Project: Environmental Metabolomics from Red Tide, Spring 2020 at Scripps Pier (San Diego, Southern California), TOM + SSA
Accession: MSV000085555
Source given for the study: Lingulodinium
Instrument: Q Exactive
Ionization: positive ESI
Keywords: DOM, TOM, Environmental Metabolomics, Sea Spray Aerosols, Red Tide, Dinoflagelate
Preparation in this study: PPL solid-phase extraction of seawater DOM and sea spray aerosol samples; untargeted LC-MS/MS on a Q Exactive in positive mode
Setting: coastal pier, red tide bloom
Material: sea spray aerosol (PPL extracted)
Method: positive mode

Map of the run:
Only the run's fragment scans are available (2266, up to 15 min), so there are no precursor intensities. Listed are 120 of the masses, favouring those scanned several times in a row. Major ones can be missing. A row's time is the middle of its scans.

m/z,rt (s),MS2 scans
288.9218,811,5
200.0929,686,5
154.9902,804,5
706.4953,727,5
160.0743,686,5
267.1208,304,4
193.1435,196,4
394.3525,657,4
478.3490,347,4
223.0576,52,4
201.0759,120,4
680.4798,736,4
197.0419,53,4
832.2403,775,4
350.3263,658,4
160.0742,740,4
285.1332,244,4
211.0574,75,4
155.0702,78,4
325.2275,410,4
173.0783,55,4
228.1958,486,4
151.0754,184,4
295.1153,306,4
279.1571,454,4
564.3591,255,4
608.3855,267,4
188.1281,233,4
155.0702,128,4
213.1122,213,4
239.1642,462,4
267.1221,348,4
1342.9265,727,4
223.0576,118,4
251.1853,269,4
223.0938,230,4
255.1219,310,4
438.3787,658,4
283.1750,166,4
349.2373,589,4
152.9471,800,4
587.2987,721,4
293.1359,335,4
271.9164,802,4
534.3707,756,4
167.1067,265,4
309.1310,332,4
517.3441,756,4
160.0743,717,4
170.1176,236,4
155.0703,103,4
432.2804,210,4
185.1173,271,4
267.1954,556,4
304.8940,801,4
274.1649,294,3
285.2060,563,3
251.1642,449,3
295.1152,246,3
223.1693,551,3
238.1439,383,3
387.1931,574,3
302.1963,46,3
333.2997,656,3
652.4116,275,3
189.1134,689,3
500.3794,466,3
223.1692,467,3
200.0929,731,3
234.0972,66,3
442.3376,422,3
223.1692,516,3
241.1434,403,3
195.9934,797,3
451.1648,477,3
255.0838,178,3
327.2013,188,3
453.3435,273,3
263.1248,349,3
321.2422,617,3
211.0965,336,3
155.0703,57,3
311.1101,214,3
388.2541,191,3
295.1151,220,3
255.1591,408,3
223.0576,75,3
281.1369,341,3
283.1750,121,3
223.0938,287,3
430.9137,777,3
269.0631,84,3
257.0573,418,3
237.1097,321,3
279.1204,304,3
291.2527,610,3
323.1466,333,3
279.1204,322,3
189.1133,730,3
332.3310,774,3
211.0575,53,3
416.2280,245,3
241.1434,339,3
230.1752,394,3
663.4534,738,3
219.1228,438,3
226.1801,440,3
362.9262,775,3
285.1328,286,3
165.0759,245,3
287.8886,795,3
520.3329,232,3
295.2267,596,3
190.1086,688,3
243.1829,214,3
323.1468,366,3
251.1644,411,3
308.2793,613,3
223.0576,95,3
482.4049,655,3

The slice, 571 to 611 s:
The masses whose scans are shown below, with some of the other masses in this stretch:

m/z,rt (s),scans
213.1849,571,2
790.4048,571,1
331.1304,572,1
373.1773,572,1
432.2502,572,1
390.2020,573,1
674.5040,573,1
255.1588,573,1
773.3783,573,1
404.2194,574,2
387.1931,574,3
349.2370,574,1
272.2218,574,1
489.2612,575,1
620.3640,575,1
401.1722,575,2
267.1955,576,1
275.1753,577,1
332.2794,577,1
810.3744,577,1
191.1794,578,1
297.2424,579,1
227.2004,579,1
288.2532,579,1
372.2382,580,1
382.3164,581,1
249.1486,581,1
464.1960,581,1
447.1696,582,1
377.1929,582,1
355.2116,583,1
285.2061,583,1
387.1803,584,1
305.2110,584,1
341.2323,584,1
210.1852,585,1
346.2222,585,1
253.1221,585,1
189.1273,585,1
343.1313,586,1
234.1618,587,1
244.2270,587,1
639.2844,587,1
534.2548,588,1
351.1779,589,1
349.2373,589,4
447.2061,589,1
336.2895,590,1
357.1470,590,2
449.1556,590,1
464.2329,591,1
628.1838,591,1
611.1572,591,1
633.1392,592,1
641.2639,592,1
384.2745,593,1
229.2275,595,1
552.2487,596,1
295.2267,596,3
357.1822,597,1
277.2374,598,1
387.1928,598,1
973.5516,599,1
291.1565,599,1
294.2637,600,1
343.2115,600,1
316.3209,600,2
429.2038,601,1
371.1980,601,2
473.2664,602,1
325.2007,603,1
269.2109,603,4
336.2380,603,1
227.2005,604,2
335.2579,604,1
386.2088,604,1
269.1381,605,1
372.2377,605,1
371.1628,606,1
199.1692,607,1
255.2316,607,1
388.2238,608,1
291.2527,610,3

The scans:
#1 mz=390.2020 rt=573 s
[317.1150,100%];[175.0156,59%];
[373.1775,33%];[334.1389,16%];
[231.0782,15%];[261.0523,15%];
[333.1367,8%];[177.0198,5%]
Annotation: Ion formula probably C20H28N3O5+.
Peaks: 261.0523 C12H9N2O5+ | 317.1150 C16H17N2O5+ (loss of C4H11N) | 373.1775 C20H25N2O5+ (loss of NH3)

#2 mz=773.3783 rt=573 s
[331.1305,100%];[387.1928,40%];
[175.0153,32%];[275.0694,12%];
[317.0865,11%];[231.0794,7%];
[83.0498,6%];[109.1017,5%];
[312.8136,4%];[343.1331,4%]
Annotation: By mass alone: 109.1017 C8H13+, 83.0498 C5H7O+. Formula: undetermined. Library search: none.

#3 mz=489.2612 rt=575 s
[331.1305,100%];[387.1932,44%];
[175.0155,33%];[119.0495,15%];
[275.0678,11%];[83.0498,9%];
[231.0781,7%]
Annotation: Formula candidates: C24H42O8P+, score 0.82; C29H38NaO5+, score 0.12. If right, neutral C24H41O8P, [M+H]+. Under C24H42O8P+: fragment formulas: 387.1932 C19H32O6P+, 331.1305 C15H24O6P+, 275.0678 C11H16O6P+, 231.0781 C10H16O4P+, 175.0155 C6H8O4P+, 119.0495 C8H7O+, 83.0498 C5H7O+. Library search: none.

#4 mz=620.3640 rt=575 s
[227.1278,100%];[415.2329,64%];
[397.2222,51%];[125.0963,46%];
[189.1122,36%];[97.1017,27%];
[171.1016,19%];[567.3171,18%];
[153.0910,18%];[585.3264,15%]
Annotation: Ion formula probably C30H54NO12+.
Peaks: 97.1017 C7H13+ | 125.0963 C8H13O+ | 153.0910 C9H13O2+ | 171.1016 C9H15O3+ | 189.1122 C9H17O4+ | 227.1278 C12H19O4+ | 397.2222 C21H33O7+ | 415.2329 C21H35O8+ | 567.3171 C30H47O10+ (loss of 2 H2O + NH3)

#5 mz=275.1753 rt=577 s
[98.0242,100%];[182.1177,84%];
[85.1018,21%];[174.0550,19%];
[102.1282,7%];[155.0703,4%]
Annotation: Ion C16H23N2O2+, likely [M+H]+ of C16H22N2O2; structure open.
Peaks: 85.1018 C6H13+ | 98.0242 C4H4NO2+ | 102.1282 C6H16N+ | 174.0550 C10H8NO2+ | 182.1177 C10H16NO2+ (loss of C6H7N)

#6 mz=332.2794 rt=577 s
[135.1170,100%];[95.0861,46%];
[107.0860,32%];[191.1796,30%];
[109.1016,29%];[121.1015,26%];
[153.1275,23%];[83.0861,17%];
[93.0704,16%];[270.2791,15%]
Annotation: Ion formula C18H38NO4+; adduct and structure open.
Peaks: 83.0861 C6H11+ | 93.0704 C7H9+ | 95.0861 C7H11+ | 107.0860 C8H11+ | 109.1016 C8H13+ | 135.1170 C10H15+ | 153.1275 C10H17O+ | 270.2791 C17H36NO+ (loss of CH2O3)

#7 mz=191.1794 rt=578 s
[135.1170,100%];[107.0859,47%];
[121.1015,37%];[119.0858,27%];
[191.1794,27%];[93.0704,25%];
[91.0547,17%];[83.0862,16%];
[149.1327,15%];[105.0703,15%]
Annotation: Ion formula C14H23+; adduct and structure open. May be an in-source fragment.
Peaks: 83.0862 C6H11+ | 91.0547 C7H7+ | 93.0704 C7H9+ (loss of C7H14) | 105.0703 C8H9+ (loss of C6H14) | 107.0859 C8H11+ (loss of C6H12) | 119.0858 C9H11+ (loss of C5H12) | 135.1170 C10H15+ (loss of C4H8) | 149.1327 C11H17+ (loss of C3H6) | 191.1794 C14H23+ (precursor)

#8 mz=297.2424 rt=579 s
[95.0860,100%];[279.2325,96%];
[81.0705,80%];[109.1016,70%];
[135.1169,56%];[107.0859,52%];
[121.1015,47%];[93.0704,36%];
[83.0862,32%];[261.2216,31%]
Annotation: Ion formula C18H33O3+; adduct and structure open.
Peaks: 81.0705 C6H9+ | 83.0862 C6H11+ | 93.0704 C7H9+ | 95.0860 C7H11+ | 107.0859 C8H11+ | 109.1016 C8H13+ | 135.1169 C10H15+ | 261.2216 C18H29O+ (loss of 2 H2O) | 279.2325 C18H31O2+ (loss of H2O)

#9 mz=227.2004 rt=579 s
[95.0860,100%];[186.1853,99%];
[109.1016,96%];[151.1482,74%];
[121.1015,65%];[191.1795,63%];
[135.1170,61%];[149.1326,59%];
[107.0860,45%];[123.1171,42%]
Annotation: Ion formula C14H27O2+; adduct and structure open.
Peaks: 95.0860 C7H11+ | 107.0860 C8H11+ | 109.1016 C8H13+ | 123.1171 C9H15+ | 149.1326 C11H17+ | 151.1482 C11H19+ (loss of C3H8O2) | 191.1795 C14H23+ (loss of 2 H2O)

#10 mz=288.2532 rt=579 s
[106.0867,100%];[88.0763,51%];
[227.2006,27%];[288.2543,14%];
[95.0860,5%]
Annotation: [M+H]+ of Lauryl diethanolamide (C16H33NO3); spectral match. CCCCCCCCCCCC(=O)N(CCO)CCO Chain isomers are possible.
Peaks: 88.0763 C4H10NO+ | 95.0860 C7H11+ | 106.0867 C4H12NO2+ | 227.2006 C14H27O2+ (loss of C2H7NO) | 288.2543 C16H34NO3+ (precursor)

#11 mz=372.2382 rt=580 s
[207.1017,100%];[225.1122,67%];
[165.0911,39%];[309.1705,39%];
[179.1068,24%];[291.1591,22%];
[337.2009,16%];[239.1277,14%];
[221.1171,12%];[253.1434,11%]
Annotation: Ion C19H34NO6+, likely [M+NH4]+ of C19H30O6; structure open.
Peaks: 165.0911 C10H13O2+ | 179.1068 C11H15O2+ | 225.1122 C12H17O4+ | 239.1277 C13H19O4+ | 253.1434 C14H21O4+ | 291.1591 C17H23O4+ | 309.1705 C17H25O5+ | 337.2009 C19H29O5+ (loss of H2O + NH3)

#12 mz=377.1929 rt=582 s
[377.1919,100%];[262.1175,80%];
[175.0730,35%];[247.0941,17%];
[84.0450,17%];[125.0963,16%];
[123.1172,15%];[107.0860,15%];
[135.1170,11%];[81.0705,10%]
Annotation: Appears at about the same time as scan 11, and the two masses fit one molecule, C19H30O6, as [M+NH4]+ there and [M+Na]+ here. Going by this scan only: By mass alone: 135.1170 C10H15+, 125.0963 C8H13O+, 123.1172 C9H15+, 107.0860 C8H11+, 84.0450 C4H6NO+, 81.0705 C6H9+. Formula: undetermined. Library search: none.

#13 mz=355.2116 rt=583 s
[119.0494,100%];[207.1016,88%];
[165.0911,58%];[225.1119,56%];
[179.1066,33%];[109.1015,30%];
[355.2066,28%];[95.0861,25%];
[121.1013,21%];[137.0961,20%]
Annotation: Elutes with scan 11, and the two masses fit one molecule, C19H30O6, as [M+NH4]+ there and [M+H]+ here. So this ion is probably C19H31O6+.
Peaks: 95.0861 C7H11+ | 109.1015 C8H13+ | 119.0494 C8H7O+ | 137.0961 C9H13O+ | 165.0911 C10H13O2+ | 179.1066 C11H15O2+ | 207.1016 C12H15O3+ | 225.1119 C12H17O4+

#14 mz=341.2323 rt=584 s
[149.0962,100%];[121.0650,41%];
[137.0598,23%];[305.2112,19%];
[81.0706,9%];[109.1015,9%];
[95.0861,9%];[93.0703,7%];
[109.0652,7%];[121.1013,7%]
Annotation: Ion C19H33O5+, likely [M+H]+ of C19H32O5; structure open.
Peaks: 81.0706 C6H9+ | 93.0703 C7H9+ | 95.0861 C7H11+ | 109.0652 C7H9O+ | 109.1015 C8H13+ | 121.0650 C8H9O+ | 137.0598 C8H9O2+ | 149.0962 C10H13O+ | 305.2112 C19H29O3+ (loss of 2 H2O)

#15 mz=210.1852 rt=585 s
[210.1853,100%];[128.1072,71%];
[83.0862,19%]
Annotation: Ion formula C13H24NO+; adduct and structure open.
Peaks: 83.0862 C6H11+ | 128.1072 C7H14NO+ (loss of C6H10) | 210.1853 C13H24NO+ (precursor)

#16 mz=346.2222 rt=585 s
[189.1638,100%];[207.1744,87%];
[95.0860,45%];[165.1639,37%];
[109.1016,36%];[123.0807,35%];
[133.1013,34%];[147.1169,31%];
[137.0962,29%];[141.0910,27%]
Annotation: Ion formula C17H32NO6+; adduct and structure open.
Peaks: 95.0860 C7H11+ | 109.1016 C8H13+ | 133.1013 C10H13+ | 137.0962 C9H13O+ | 141.0910 C8H13O2+ | 147.1169 C11H15+ | 165.1639 C12H21+ | 189.1638 C14H21+ | 207.1744 C14H23O+

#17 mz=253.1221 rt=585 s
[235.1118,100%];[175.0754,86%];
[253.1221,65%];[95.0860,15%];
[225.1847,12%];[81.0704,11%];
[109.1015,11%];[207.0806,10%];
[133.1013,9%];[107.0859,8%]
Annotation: Ion C17H17O2+, likely [M+H]+ of C17H16O2; structure open.
Peaks: 81.0704 C6H9+ | 95.0860 C7H11+ | 107.0859 C8H11+ | 133.1013 C10H13+ | 175.0754 C11H11O2+ (loss of C6H6) | 207.0806 C15H11O+ (loss of C2H6O) | 235.1118 C17H15O+ (loss of H2O) | 253.1221 C17H17O2+ (precursor)

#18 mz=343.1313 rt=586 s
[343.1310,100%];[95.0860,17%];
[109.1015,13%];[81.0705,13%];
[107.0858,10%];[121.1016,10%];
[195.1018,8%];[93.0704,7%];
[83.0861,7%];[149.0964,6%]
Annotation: By mass alone: 149.0964 C10H13O+, 109.1015 C8H13+, 107.0858 C8H11+, 95.0860 C7H11+, 93.0704 C7H9+, 83.0861 C6H11+, 81.0705 C6H9+. Formula candidates: C15H23N2O5S+, score 0.15; C16H24O6P+, score 0.11. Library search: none.

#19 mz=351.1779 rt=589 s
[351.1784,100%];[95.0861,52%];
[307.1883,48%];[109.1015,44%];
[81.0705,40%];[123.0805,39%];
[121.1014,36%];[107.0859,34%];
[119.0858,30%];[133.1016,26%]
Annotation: Ion C17H28NaO6+, likely [M+Na]+ of C17H28O6; structure open.
Peaks: 81.0705 C6H9+ | 95.0861 C7H11+ | 107.0859 C8H11+ | 109.1015 C8H13+ | 119.0858 C9H11+ | 133.1016 C10H13+ | 307.1883 C16H28NaO4+ (loss of CO2) | 351.1784 C17H28NaO6+ (precursor)

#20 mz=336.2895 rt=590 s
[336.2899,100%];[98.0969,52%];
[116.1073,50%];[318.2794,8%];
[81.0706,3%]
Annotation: Ion C21H38NO2+, likely [M+H]+ of C21H37NO2; structure open.
Peaks: 81.0706 C6H9+ | 98.0969 C6H12N+ | 116.1073 C6H14NO+ | 318.2794 C21H36NO+ (loss of H2O) | 336.2899 C21H38NO2+ (precursor)

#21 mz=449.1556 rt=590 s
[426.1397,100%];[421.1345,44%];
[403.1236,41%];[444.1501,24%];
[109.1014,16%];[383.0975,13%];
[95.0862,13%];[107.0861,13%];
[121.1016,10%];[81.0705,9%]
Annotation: By mass alone: 109.1014 C8H13+, 107.0861 C8H11+, 95.0862 C7H11+, 81.0705 C6H9+. Formula: undetermined. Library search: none.

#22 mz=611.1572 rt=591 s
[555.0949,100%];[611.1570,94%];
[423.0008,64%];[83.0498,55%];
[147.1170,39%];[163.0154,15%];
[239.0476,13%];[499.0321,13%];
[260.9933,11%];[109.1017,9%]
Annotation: By mass alone: 147.1170 C11H15+, 109.1017 C8H13+, 83.0498 C5H7O+. Formula: undetermined. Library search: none.

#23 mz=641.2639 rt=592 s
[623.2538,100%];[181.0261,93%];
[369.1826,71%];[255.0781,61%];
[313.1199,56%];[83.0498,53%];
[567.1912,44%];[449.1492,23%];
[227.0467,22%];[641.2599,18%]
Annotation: By mass alone: 83.0498 C5H7O+. Formula: undetermined. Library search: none.

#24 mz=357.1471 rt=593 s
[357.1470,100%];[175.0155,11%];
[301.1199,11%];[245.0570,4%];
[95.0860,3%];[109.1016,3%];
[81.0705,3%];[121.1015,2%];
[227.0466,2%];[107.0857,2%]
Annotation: By mass alone: 109.1016 C8H13+, 107.0857 C8H11+, 95.0860 C7H11+, 81.0705 C6H9+. Formula: undetermined. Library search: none.

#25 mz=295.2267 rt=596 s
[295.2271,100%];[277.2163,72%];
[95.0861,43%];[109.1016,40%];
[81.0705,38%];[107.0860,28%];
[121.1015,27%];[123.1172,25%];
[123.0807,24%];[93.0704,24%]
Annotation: Ion formula C18H31O3+; adduct and structure open.
Peaks: 81.0705 C6H9+ | 93.0704 C7H9+ | 95.0861 C7H11+ | 107.0860 C8H11+ | 109.1016 C8H13+ | 123.1172 C9H15+ | 277.2163 C18H29O2+ (loss of H2O) | 295.2271 C18H31O3+ (precursor)

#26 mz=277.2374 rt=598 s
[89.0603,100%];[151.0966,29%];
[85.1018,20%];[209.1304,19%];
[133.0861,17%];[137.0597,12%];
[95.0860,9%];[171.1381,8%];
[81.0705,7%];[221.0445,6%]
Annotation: Tentatively 2-[2-(2-nonoxyethoxy)ethoxy]ethanol, CCCCCCCCCOCCOCCOCCO (C15H32O4, [M+H]+).
Peaks: 81.0705 C6H9+ | 85.1018 C6H13+ | 95.0860 C7H11+ | 151.0966 C6H15O4+
Ranked candidates for C15H32O4 [M+H]+: 2-[2-(2-nonoxyethoxy)ethoxy]ethanol, CCCCCCCCCOCCOCCOCCO, p=0.62 | not listed, p=0.38

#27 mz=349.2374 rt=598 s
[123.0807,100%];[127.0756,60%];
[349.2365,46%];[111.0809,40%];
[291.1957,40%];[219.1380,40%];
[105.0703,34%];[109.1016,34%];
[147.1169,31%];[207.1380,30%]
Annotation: Ion formula C21H33O4+; adduct and structure open.
Peaks: 105.0703 C8H9+ | 109.1016 C8H13+ | 111.0809 C7H11O+ | 127.0756 C7H11O2+ | 147.1169 C11H15+ | 207.1380 C13H19O2+ | 219.1380 C14H19O2+ | 291.1957 C18H27O3+ (loss of C3H6O) | 349.2365 C21H33O4+ (precursor)

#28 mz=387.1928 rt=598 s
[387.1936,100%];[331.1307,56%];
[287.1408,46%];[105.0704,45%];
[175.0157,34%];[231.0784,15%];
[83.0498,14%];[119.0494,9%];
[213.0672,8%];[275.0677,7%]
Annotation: Ion formula C21H32KO4+; adduct and structure open. Another ion of the same compound would help confirm this.
Peaks: 83.0498 C5H7O+ | 105.0704 C8H9+ | 119.0494 C8H7O+ | 175.0157 C8H8KO2+ | 231.0784 C12H16KO2+ | 287.1408 C16H24KO2+ | 331.1307 C17H24KO4+ (loss of C4H8) | 387.1936 C21H32KO4+ (precursor)

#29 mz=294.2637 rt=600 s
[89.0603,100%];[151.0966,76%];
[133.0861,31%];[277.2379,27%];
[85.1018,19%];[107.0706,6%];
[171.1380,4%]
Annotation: Appears at about the same time as scan 26, and together they fit one molecule, C15H32O4, as [M+H]+ there and [M+NH4]+ here. So this ion is probably C15H36NO4+.
Peaks: 85.1018 C6H13+ | 107.0706 C4H11O3+ | 151.0966 C6H15O4+ | 277.2379 C15H33O4+ (loss of NH3)
Ranked candidates for C15H32O4 [M+NH4]+: 2-[2-(2-nonoxyethoxy)ethoxy]ethanol, CCCCCCCCCOCCOCCOCCO, p=0.45 | 2-[2-[2-(7-methyloctoxy)ethoxy]ethoxy]ethanol, CC(C)CCCCCCOCCOCCOCCO, p=0.04 | not listed, p=0.51

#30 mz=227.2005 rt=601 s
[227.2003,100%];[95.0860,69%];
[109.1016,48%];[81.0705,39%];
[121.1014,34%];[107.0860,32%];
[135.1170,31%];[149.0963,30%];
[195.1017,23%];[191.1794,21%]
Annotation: Ion formula C14H27O2+; adduct and structure open.
Peaks: 81.0705 C6H9+ | 95.0860 C7H11+ | 107.0860 C8H11+ | 109.1016 C8H13+ | 191.1794 C14H23+ (loss of 2 H2O) | 227.2003 C14H27O2+ (precursor)

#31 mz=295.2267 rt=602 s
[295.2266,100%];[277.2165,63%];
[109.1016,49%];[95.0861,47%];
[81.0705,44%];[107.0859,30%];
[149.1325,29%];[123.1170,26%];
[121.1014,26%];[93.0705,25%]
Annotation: Ion formula C18H31O3+; adduct and structure open.
Peaks: 81.0705 C6H9+ | 93.0705 C7H9+ | 95.0861 C7H11+ | 107.0859 C8H11+ | 109.1016 C8H13+ | 123.1170 C9H15+ | 149.1325 C11H17+ | 277.2165 C18H29O2+ (loss of H2O) | 295.2266 C18H31O3+ (precursor)

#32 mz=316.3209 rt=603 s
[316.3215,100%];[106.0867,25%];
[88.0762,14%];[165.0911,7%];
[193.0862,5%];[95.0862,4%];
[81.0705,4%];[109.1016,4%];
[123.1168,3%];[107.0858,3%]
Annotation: Ion formula probably C19H42NO2+.
Peaks: 81.0705 C6H9+ | 88.0762 C4H10NO+ | 95.0862 C7H11+ | 106.0867 C4H12NO2+ | 107.0858 C8H11+ | 109.1016 C8H13+ | 123.1168 C9H15+ | 316.3215 C19H42NO2+ (precursor)

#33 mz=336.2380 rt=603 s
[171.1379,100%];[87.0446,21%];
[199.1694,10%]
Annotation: Ion C16H34NO6+, likely [M+NH4]+ of C16H30O6; structure open.
Peaks: 87.0446 C4H7O2+ | 171.1379 C10H19O2+ | 199.1694 C12H23O2+
Ranked candidates for C16H30O6 [M+NH4]+: 2-[2-(2-acetyloxyethoxy)ethoxy]ethyl octanoate, CCCCCCCC(=O)OCCOCCOCCOC(C)=O, p=0.43 | not listed, p=0.57

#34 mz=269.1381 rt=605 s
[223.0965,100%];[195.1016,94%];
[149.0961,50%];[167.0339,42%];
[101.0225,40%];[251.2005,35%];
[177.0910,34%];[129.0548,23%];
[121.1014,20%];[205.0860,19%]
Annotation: Ion formula C14H21O5+; adduct and structure open.
Peaks: 129.0548 C6H9O3+ | 149.0961 C10H13O+ | 167.0339 C8H7O4+ | 177.0910 C11H13O2+ (loss of C3H8O3) | 195.1016 C11H15O3+ (loss of C3H6O2) | 205.0860 C12H13O3+ | 223.0965 C12H15O4+ (loss of C2H6O)
Ranked candidates for C14H20O5 [M+H]+: 5-(3-ethoxycarbonylcyclopent-2-en-1-yl)-3-oxohexanoic acid, CCOC(=O)C1=CC(C(C)CC(=O)CC(=O)O)CC1, p=0.15 | not listed, p=0.85

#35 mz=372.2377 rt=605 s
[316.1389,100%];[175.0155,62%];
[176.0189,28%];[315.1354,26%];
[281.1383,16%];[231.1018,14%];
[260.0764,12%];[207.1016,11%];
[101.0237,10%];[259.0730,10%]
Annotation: Ion formula probably C19H34NO6+. Much of the strong signal is not assigned to this ion.

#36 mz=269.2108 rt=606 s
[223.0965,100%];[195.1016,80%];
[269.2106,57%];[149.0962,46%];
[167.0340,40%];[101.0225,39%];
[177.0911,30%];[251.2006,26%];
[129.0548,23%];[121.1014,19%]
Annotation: Ion formula probably C16H29O3+. Much of the strong signal is not assigned to this ion.

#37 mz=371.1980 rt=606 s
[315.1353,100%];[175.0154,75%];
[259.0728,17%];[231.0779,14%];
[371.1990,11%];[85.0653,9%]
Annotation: Ion formula probably C21H27N2O4+. A better scan would help confirm this.
Peaks: 85.0653 C5H9O+ | 231.0779 C12H11N2O3+ | 259.0728 C13H11N2O4+ | 315.1353 C17H19N2O4+ (loss of C4H8) | 371.1990 C21H27N2O4+ (precursor)

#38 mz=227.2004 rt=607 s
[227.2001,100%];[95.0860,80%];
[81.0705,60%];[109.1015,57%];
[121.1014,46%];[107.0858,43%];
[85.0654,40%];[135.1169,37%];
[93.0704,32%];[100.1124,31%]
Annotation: Ion C14H27O2+, likely [M+H]+ of C14H26O2; structure open.
Peaks: 81.0705 C6H9+ | 85.0654 C5H9O+ | 93.0704 C7H9+ | 95.0860 C7H11+ | 107.0858 C8H11+ | 109.1015 C8H13+ | 227.2001 C14H27O2+ (precursor)

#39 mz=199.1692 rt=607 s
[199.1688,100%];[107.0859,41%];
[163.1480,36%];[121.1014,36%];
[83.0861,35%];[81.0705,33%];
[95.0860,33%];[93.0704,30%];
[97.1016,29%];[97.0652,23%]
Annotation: Ion C12H23O2+, likely [M+H]+ of C12H22O2; structure open.
Peaks: 81.0705 C6H9+ | 83.0861 C6H11+ | 93.0704 C7H9+ | 95.0860 C7H11+ | 97.0652 C6H9O+ | 97.1016 C7H13+ | 107.0859 C8H11+ | 163.1480 C12H19+ (loss of 2 H2O) | 199.1688 C12H23O2+ (precursor)

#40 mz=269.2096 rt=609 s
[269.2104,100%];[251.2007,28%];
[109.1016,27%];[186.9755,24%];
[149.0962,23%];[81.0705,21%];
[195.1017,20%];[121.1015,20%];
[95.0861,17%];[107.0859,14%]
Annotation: Mass differences fit H2O to 251.2007. By mass alone: 109.1016 C8H13+, 107.0859 C8H11+. Formula: undetermined. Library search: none.

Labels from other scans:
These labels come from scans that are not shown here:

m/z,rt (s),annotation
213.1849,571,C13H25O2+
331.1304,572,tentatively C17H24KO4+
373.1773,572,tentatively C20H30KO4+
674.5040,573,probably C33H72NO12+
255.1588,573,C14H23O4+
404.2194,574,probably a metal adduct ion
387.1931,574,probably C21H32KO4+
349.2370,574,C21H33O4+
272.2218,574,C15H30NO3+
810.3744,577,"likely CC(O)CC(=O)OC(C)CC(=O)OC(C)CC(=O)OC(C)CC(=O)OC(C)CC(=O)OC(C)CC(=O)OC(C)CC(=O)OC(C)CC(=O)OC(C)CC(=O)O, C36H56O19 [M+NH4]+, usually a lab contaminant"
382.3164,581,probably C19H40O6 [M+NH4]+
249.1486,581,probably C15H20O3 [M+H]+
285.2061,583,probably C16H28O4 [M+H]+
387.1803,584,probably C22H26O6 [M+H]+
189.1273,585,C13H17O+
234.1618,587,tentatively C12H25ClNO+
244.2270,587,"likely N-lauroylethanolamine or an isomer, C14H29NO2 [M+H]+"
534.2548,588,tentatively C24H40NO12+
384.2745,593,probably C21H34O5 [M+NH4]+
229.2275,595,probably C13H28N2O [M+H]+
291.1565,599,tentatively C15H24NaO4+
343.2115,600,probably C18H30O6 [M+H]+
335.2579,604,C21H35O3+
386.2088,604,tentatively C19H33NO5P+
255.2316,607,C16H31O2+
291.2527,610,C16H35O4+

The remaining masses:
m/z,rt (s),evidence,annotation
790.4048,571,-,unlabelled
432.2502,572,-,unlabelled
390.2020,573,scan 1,tentatively C20H28N3O5+
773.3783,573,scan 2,unlabelled
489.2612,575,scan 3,unlabelled
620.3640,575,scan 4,tentatively C30H54NO12+
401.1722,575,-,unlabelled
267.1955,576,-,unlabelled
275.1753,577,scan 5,probably C16H22N2O2 [M+H]+
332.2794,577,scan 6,C18H38NO4+
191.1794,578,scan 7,C14H23+
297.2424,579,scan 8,C18H33O3+
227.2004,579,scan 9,C14H27O2+
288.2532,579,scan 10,"putatively Lauryl diethanolamide or an isomer, C16H33NO3 [M+H]+, usually a lab contaminant"
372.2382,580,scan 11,probably C19H30O6 [M+NH4]+
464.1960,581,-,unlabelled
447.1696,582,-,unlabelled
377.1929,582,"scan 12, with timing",probably [M+Na]+ of the molecule that gives 372.2382 (C19H30O6)
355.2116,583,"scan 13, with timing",probably [M+H]+ of the molecule that gives 372.2382 (C19H30O6)
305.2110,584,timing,probably [M+H-2H2O]+ of the molecule that gives 341.2323 (C19H32O5)
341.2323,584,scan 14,probably C19H32O5 [M+H]+
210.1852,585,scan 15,C13H24NO+
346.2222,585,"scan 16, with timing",probably [M+NH4]+ of the molecule that gives 351.1779 (C17H28O6)
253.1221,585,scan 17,probably C17H16O2 [M+H]+
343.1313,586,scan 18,unlabelled
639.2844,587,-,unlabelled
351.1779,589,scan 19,probably C17H28O6 [M+Na]+
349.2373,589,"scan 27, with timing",probably [M+H-H2O]+ of the molecule that gives 384.2745 (C21H34O5)
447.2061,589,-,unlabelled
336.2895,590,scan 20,probably C21H37NO2 [M+H]+
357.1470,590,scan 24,unlabelled
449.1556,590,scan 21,unlabelled
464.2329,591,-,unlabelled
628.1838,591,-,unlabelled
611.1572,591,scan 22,unlabelled
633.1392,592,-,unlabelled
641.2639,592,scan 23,unlabelled
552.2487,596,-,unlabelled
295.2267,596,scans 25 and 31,C18H31O3+
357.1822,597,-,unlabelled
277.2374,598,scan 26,"tentatively 2-[2-(2-nonoxyethoxy)ethoxy]ethanol, C15H32O4 [M+H]+, usually a lab contaminant"
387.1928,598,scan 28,probably C21H32KO4+
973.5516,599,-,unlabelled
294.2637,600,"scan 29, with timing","probably [M+NH4]+ of the molecule that gives 277.2374 (tentatively 2-[2-(2-nonoxyethoxy)ethoxy]ethanol), usually a lab contaminant"
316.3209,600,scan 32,tentatively C19H42NO2+
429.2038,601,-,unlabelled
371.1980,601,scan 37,tentatively C21H27N2O4+
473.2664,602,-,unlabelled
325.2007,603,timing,probably [M+H-H2O]+ of the molecule that gives 343.2115 (C18H30O6)
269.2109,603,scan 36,tentatively C16H29O3+ (the spectrum may be mixed)
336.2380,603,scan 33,probably C16H30O6 [M+NH4]+
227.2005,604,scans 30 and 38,probably C14H26O2 [M+H]+
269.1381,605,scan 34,C14H21O5+
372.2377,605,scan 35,tentatively C19H34NO6+ (the spectrum may be mixed)
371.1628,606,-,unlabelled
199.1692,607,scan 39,probably C12H22O2 [M+H]+
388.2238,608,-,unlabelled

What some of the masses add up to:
- At 580 s, 3 masses probably come from one molecule, C19H30O6: 372.2382 [M+NH4]+, 355.2116 [M+H]+ and 377.1929 [M+Na]+.
- At 584 s, 2 masses probably come from one molecule, C19H32O5: 341.2323 [M+H]+ and 305.2110 [M+H-2H2O]+.
- At 589 s, 2 masses probably come from one molecule, C17H28O6: 351.1779 [M+Na]+ and 346.2222 [M+NH4]+.
- At 593 s, 2 masses probably come from one molecule, C21H34O5: 384.2745 [M+NH4]+ and 349.2373 [M+H-H2O]+.
- At 598 s, 2 masses probably come from one molecule, tentatively 2-[2-(2-nonoxyethoxy)ethoxy]ethanol (C15H32O4), usually a lab contaminant: 277.2374 [M+H]+ and 294.2637 [M+NH4]+.
- At 600 s, 2 masses probably come from one molecule, C18H30O6: 343.2115 [M+H]+ and 325.2007 [M+H-H2O]+.